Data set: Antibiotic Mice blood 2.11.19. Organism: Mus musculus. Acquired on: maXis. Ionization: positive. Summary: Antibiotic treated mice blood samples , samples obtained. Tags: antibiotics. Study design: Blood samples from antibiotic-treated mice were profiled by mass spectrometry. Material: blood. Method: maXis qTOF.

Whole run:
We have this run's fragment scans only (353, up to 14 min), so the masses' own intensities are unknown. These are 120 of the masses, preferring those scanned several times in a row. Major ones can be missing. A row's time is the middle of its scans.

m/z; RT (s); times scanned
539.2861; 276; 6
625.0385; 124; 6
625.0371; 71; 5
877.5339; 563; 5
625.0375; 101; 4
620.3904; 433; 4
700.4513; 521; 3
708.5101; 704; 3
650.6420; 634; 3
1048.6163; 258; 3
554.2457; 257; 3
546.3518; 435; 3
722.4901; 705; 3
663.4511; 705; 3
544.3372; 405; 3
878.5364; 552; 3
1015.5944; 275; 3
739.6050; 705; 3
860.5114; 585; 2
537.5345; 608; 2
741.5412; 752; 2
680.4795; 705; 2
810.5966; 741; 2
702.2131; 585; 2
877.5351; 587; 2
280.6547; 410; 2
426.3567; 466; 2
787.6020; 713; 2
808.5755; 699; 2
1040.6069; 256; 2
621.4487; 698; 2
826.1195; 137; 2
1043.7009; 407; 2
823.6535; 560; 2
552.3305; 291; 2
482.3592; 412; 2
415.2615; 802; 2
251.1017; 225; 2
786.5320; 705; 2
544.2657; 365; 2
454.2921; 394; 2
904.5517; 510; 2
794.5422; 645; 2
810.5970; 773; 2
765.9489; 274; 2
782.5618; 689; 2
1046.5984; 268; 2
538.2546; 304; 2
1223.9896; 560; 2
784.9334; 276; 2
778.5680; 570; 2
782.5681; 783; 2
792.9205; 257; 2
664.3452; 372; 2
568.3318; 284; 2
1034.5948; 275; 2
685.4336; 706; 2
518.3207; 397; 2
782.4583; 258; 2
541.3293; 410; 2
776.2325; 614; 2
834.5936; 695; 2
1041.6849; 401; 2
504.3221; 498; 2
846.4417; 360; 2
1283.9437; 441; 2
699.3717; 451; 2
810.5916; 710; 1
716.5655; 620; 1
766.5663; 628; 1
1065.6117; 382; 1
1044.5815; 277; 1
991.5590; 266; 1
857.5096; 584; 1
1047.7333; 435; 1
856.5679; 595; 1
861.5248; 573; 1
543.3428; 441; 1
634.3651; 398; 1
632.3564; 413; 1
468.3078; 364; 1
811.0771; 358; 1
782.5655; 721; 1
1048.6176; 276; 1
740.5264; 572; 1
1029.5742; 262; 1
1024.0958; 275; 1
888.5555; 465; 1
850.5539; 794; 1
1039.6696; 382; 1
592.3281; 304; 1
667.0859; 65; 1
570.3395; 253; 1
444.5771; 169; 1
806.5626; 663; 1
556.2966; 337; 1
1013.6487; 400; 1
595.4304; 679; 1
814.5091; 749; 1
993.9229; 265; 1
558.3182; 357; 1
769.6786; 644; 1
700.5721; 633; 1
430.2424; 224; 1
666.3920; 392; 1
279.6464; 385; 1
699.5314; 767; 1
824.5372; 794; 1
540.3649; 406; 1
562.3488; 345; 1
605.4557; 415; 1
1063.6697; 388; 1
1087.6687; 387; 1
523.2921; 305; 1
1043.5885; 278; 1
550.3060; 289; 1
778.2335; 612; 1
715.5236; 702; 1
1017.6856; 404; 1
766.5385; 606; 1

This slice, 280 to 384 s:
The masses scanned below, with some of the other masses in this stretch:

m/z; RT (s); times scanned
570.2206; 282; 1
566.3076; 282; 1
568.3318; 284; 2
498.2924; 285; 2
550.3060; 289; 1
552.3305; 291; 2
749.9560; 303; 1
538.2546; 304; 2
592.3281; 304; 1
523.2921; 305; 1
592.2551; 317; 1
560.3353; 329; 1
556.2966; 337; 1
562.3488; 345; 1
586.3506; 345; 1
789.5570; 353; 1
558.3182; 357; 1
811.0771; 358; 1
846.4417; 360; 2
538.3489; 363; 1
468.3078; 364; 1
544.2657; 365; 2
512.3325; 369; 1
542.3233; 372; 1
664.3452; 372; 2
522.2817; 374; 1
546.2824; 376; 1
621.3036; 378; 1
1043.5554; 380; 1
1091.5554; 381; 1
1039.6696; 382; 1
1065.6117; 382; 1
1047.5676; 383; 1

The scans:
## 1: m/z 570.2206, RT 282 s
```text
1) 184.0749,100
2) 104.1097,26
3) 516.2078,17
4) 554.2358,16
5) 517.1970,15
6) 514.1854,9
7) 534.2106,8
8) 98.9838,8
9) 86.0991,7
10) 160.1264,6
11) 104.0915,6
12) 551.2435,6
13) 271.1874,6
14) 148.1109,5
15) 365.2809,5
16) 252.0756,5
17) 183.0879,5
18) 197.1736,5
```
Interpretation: Formula candidates: C25H37N3O10P+, score 0.12.

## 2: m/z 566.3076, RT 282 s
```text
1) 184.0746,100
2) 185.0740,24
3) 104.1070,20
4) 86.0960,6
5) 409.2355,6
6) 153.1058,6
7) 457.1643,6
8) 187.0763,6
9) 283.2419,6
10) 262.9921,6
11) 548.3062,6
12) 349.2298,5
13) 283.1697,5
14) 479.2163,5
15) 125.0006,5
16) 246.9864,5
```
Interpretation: Best ion formula, uncertain: C26H49NO10P+.
Fragment ions: 86.0960 C5H12N+; 104.1070 C5H14NO+; 125.0006 C2H6O4P+; 283.1697 C19H23O2+; 283.2419 C21H31+; 409.2355 C19H38O7P+ (loss of C7H11NO3)

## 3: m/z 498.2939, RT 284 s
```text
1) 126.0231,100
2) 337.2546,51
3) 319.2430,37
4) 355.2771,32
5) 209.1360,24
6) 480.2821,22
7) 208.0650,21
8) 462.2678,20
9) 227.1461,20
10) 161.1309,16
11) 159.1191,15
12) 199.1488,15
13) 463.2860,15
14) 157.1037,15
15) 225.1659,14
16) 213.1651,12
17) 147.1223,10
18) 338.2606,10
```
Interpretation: Mass differences fit H2O to 480.2821.

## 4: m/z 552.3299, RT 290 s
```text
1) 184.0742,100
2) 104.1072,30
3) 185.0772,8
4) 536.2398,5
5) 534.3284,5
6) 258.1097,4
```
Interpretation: Tentatively the lipid LPC 18:2;O2 (C26H50NO9P, [M+H]+).
Fragment ions: 104.1072 C5H14NO+; 258.1097 C8H21NO6P+

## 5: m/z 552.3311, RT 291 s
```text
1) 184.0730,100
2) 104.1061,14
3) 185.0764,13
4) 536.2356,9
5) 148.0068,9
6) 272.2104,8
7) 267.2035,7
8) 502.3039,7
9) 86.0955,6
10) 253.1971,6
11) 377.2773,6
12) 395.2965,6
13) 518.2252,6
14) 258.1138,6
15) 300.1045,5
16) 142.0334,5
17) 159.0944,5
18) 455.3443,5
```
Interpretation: Best ion formula, uncertain: C26H51NO9P+.
Fragment ions: 86.0955 C5H12N+; 104.1061 C5H14NO+; 142.0334 C2H8NO6+; 258.1138 C15H16NO3+

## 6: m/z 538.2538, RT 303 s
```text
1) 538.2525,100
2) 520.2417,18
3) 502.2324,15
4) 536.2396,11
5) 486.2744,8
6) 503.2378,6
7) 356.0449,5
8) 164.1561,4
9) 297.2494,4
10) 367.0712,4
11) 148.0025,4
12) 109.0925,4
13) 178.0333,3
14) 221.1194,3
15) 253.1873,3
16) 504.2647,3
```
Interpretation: Mass differences fit H2O to 520.2417, H2S to 504.2647, 2 H2O to 502.2324. Formula candidates: C30H37FN3O3S+, score 0.10.

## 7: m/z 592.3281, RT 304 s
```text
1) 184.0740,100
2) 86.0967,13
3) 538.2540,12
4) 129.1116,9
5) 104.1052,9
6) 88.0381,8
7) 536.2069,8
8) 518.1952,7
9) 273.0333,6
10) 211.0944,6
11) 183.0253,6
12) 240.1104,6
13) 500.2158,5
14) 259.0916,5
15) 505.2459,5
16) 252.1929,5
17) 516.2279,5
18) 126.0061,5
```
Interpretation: By mass alone: 88.0381 C3H6NO2+, 86.0967 C5H12N+.

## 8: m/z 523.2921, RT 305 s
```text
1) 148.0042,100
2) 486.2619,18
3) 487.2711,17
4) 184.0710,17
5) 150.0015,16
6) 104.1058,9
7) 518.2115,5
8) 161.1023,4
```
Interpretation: Mass differences fit 2 H2O to 487.2711. By mass alone: 104.1058 C5H14NO+.

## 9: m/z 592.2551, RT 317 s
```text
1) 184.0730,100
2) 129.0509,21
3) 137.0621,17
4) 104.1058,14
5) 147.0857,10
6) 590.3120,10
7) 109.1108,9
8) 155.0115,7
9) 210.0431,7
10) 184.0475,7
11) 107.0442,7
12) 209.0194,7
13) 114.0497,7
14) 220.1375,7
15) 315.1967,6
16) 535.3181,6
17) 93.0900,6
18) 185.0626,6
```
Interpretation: By mass alone: 104.1058 C5H14NO+.

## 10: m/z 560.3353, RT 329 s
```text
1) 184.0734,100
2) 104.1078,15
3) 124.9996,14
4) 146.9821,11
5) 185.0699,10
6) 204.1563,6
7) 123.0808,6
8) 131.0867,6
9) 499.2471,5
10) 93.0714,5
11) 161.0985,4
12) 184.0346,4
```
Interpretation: Likely formula C28H50NO8P ([M+H]+, ion C28H51NO8P+). Class: Glycerophospholipids. This scan alone may not settle the call.
Fragment ions: 104.1078 C5H14NO+; 123.0808 C8H11O+; 124.9996 C2H6O4P+

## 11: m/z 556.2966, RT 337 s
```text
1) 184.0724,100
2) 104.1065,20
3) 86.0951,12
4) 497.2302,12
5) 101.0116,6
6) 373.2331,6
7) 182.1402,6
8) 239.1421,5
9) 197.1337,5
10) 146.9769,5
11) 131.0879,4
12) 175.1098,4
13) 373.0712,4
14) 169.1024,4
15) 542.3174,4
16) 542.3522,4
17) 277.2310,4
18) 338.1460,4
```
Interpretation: Best ion formula, uncertain: C26H48NNaO8P+. This scan alone may not settle the call.
Fragment ions: 86.0951 C5H12N+; 104.1065 C5H14NO+; 175.1098 C10H16NaO+; 239.1421 C17H19O+; 497.2302 C23H39NaO8P+ (loss of C3H9N)

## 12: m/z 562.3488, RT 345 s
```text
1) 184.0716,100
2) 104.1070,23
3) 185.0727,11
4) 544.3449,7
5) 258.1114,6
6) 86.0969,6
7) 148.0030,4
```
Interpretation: Likely the lipid PC 20:2 (C28H52NO8P, [M+H]+).
Fragment ions: 86.0969 C5H12N+; 104.1070 C5H14NO+

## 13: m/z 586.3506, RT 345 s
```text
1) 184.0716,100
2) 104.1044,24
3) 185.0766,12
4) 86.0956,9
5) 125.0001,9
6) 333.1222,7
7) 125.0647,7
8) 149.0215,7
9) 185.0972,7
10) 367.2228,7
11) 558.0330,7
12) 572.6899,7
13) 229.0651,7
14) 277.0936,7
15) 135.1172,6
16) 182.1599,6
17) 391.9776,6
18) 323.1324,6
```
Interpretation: Likely formula C30H52NO8P ([M+H]+, ion C30H53NO8P+). Class: Glycerophospholipids.
Fragment ions: 86.0956 C5H12N+; 125.0001 C2H6O4P+; 135.1172 C10H15+; 229.0651 C17H9O+; 367.2228 C17H36O6P+

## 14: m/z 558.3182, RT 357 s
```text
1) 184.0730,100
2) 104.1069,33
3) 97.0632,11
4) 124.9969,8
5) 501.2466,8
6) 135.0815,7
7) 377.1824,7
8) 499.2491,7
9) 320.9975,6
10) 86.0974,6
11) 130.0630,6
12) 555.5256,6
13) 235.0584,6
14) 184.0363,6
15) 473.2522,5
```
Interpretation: Tentatively the lipid LPC 20:5;O (C28H48NO8P, [M+H]+).
Fragment ions: 86.0974 C5H12N+; 104.1069 C5H14NO+; 184.0363 C4H11NO5P+

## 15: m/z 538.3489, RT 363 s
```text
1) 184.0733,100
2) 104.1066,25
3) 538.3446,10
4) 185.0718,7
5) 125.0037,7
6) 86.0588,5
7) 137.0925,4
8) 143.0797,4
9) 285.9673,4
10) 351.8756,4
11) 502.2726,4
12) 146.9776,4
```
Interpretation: Likely formula C26H52NO8P ([M+H]+, ion C26H53NO8P+). Class: Glycerophospholipids.
Fragment ions: 86.0588 C4H8NO+; 104.1066 C5H14NO+; 538.3446 C26H53NO8P+ (precursor)

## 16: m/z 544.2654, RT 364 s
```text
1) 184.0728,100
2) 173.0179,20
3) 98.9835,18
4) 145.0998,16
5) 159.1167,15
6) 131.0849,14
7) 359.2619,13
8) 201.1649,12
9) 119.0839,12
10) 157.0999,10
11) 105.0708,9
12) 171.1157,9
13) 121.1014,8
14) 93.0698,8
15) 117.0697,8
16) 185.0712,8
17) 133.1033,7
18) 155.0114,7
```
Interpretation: Tentatively the lipid LPS 20:5 (C26H42NO9P, [M+H]+).
Fragment ions: 93.0698 C7H9+; 98.9835 H4O4P+; 105.0708 C8H9+; 117.0697 C9H9+; 121.1014 C9H13+; 131.0849 C10H11+; 145.0998 C11H13+; 157.0999 C12H13+; 159.1167 C12H15+; 171.1157 C13H15+

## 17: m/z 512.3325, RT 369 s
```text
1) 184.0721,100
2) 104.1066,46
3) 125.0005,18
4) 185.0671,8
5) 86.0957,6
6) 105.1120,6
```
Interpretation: By mass alone: 104.1066 C5H14NO+, 86.0957 C5H12N+.

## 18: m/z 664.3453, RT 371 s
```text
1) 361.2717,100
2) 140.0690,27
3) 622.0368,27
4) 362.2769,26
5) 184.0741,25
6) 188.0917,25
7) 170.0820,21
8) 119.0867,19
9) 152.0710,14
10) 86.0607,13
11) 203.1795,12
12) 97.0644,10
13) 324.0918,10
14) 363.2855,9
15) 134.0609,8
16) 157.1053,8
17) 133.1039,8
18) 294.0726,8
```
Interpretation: Likely formula C31H54NO12P ([M+H]+, ion C31H55NO12P+). This scan alone may not settle the call.
Fragment ions: 86.0607 C4H8NO+; 97.0644 C6H9O+; 134.0609 C8H8NO+; 152.0710 C8H10NO2+; 170.0820 C8H12NO3+; 188.0917 C8H14NO4+; 203.1795 C15H23+; 294.0726 C10H17NO7P+; 361.2717 C23H37O3+
Ranked candidates for C31H54NO12P [M+H]+: CCCCCC=CCC=CCC=CCC=CCCCC(=O)OC(CO)COP(=O)(O)OCCNCC1(O)OCC(O)C(O)C1O (in silico), p=0.13; CCCCCC=CCC=CCC=CCC=CCCCC(=O)OCC(O)COP(=O)(O)OCCNCC1(O)OCC(O)C(O)C1O (in silico), p=0.04; something else, p=0.83

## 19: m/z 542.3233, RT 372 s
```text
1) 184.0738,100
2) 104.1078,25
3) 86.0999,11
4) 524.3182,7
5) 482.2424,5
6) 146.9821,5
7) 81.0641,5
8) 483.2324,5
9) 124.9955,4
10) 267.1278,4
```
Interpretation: Likely the lipid LPC 20:5 (C28H48NO7P, [M+H]+).
Fragment ions: 104.1078 C5H14NO+

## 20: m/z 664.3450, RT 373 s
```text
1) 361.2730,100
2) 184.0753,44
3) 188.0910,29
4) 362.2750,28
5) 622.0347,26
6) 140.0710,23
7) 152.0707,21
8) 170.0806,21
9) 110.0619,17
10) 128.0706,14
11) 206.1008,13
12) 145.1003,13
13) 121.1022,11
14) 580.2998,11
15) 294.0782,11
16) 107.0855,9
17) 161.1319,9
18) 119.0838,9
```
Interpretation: Likely formula C31H54NO12P ([M+H]+, ion C31H55NO12P+). This scan alone may not settle the call.
Fragment ions: 107.0855 C8H11+; 128.0706 C6H10NO2+; 140.0710 C7H10NO2+; 145.1003 C11H13+; 152.0707 C8H10NO2+; 161.1319 C12H17+; 170.0806 C8H12NO3+; 188.0910 C8H14NO4+; 206.1008 C8H16NO5+; 361.2730 C23H37O3+; 580.2998 C30H47NO8P+
Ranked candidates for C31H54NO12P [M+H]+: CCCCCC=CCC=CCC=CCC=CCCCC(=O)OC(CO)COP(=O)(O)OCCNCC1(O)OCC(O)C(O)C1O (in silico), p=0.13; CCCCCC=CCC=CCC=CCC=CCCCC(=O)OCC(O)COP(=O)(O)OCCNCC1(O)OCC(O)C(O)C1O (in silico), p=0.04; something else, p=0.83

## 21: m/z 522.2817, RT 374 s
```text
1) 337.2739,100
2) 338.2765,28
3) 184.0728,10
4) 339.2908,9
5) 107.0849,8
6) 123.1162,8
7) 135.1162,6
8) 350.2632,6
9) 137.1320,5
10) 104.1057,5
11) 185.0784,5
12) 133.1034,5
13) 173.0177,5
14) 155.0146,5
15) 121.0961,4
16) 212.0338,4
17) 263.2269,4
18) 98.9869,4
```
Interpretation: Tentatively the lipid LPS 18:2 (C24H44NO9P, [M+H]+).
Fragment ions: 104.1057 C5H14NO+; 107.0849 C8H11+; 123.1162 C9H15+; 135.1162 C10H15+; 137.1320 C10H17+; 337.2739 C21H37O3+ (loss of C3H8NO6P); 339.2908 C21H39O3+ (loss of C3H6NO6P)

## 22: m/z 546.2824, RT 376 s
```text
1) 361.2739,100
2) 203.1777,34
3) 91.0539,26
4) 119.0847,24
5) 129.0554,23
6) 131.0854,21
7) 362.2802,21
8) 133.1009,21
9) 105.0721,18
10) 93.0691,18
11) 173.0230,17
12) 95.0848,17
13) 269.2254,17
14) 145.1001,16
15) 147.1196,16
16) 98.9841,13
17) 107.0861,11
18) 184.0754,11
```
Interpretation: Likely the lipid LPS 20:4 (C26H44NO9P, [M+H]+).
Fragment ions: 91.0539 C7H7+; 93.0691 C7H9+; 95.0848 C7H11+; 98.9841 H4O4P+; 107.0861 C8H11+; 119.0847 C9H11+; 129.0554 C6H9O3+; 131.0854 C10H11+; 133.1009 C10H13+; 145.1001 C11H13+; 203.1777 C15H23+; 269.2254 C20H29+; 361.2739 C23H37O3+ (loss of C3H8NO6P)

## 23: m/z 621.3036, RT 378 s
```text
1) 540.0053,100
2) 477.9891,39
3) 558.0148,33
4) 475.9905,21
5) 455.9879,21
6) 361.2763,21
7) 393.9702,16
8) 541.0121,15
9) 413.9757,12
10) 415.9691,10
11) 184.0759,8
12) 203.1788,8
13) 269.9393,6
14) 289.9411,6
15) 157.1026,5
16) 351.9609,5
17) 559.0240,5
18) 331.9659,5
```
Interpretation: The ion is C29H50O12P+. This scan alone may not settle the call. Some main peaks are unassigned, so the spectrum may be mixed.

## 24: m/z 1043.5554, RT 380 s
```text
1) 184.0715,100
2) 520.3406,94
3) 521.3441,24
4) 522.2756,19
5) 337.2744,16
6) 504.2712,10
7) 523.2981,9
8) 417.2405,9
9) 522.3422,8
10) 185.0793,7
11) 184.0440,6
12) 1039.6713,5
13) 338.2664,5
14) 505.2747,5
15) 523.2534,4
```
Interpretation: Best ion formula, uncertain: C48H89N2O18P2+. This ion alone may not settle the call. Some main peaks are unassigned, so the spectrum may be mixed.

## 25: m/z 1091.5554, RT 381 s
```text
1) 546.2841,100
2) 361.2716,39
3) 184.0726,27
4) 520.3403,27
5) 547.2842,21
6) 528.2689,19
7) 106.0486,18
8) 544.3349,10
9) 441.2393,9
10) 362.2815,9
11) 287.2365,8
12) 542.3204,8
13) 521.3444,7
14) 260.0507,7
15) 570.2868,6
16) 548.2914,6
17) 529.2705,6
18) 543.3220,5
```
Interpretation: Best ion formula, uncertain: C52H89N2O18P2+. This ion alone may not settle the call. Some main peaks are unassigned, so the spectrum may be mixed.

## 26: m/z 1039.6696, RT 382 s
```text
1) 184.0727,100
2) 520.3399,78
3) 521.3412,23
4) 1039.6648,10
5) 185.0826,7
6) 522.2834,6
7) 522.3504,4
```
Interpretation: Best ion formula, uncertain: C52H101N2O14P2+. Some main peaks are unassigned, so the spectrum may be mixed.

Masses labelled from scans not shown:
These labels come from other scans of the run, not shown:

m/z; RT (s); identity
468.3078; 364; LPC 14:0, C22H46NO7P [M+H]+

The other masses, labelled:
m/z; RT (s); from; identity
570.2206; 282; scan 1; unassigned
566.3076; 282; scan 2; tentatively C26H49NO10P+
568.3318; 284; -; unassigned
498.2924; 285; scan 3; unassigned
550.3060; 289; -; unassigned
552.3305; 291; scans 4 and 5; tentatively LPC 18:2;O2, C26H50NO9P [M+H]+
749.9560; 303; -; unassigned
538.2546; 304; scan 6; unassigned
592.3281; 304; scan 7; unassigned
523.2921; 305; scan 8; unassigned
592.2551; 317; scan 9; unassigned
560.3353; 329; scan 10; probably C28H50NO8P [M+H]+
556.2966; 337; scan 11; tentatively C26H48NNaO8P+
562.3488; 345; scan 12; likely PC 20:2, C28H52NO8P [M+H]+
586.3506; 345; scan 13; probably C30H52NO8P [M+H]+
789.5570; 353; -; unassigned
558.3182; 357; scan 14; tentatively LPC 20:5;O, C28H48NO8P [M+H]+
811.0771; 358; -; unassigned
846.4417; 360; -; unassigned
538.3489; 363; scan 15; probably C26H52NO8P [M+H]+
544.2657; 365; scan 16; tentatively LPS 20:5, C26H42NO9P [M+H]+
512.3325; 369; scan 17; unassigned
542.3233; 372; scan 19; likely LPC 20:5, C28H48NO7P [M+H]+
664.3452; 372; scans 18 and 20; probably C31H54NO12P [M+H]+
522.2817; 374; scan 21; tentatively LPS 18:2, C24H44NO9P [M+H]+
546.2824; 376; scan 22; likely LPS 20:4, C26H44NO9P [M+H]+
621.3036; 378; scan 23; probably C29H50O12P+ (the spectrum may be mixed)
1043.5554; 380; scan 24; tentatively C48H89N2O18P2+ (the spectrum may be mixed)
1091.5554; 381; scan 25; tentatively C52H89N2O18P2+ (the spectrum may be mixed)
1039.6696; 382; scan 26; tentatively C52H101N2O14P2+ (the spectrum may be mixed)
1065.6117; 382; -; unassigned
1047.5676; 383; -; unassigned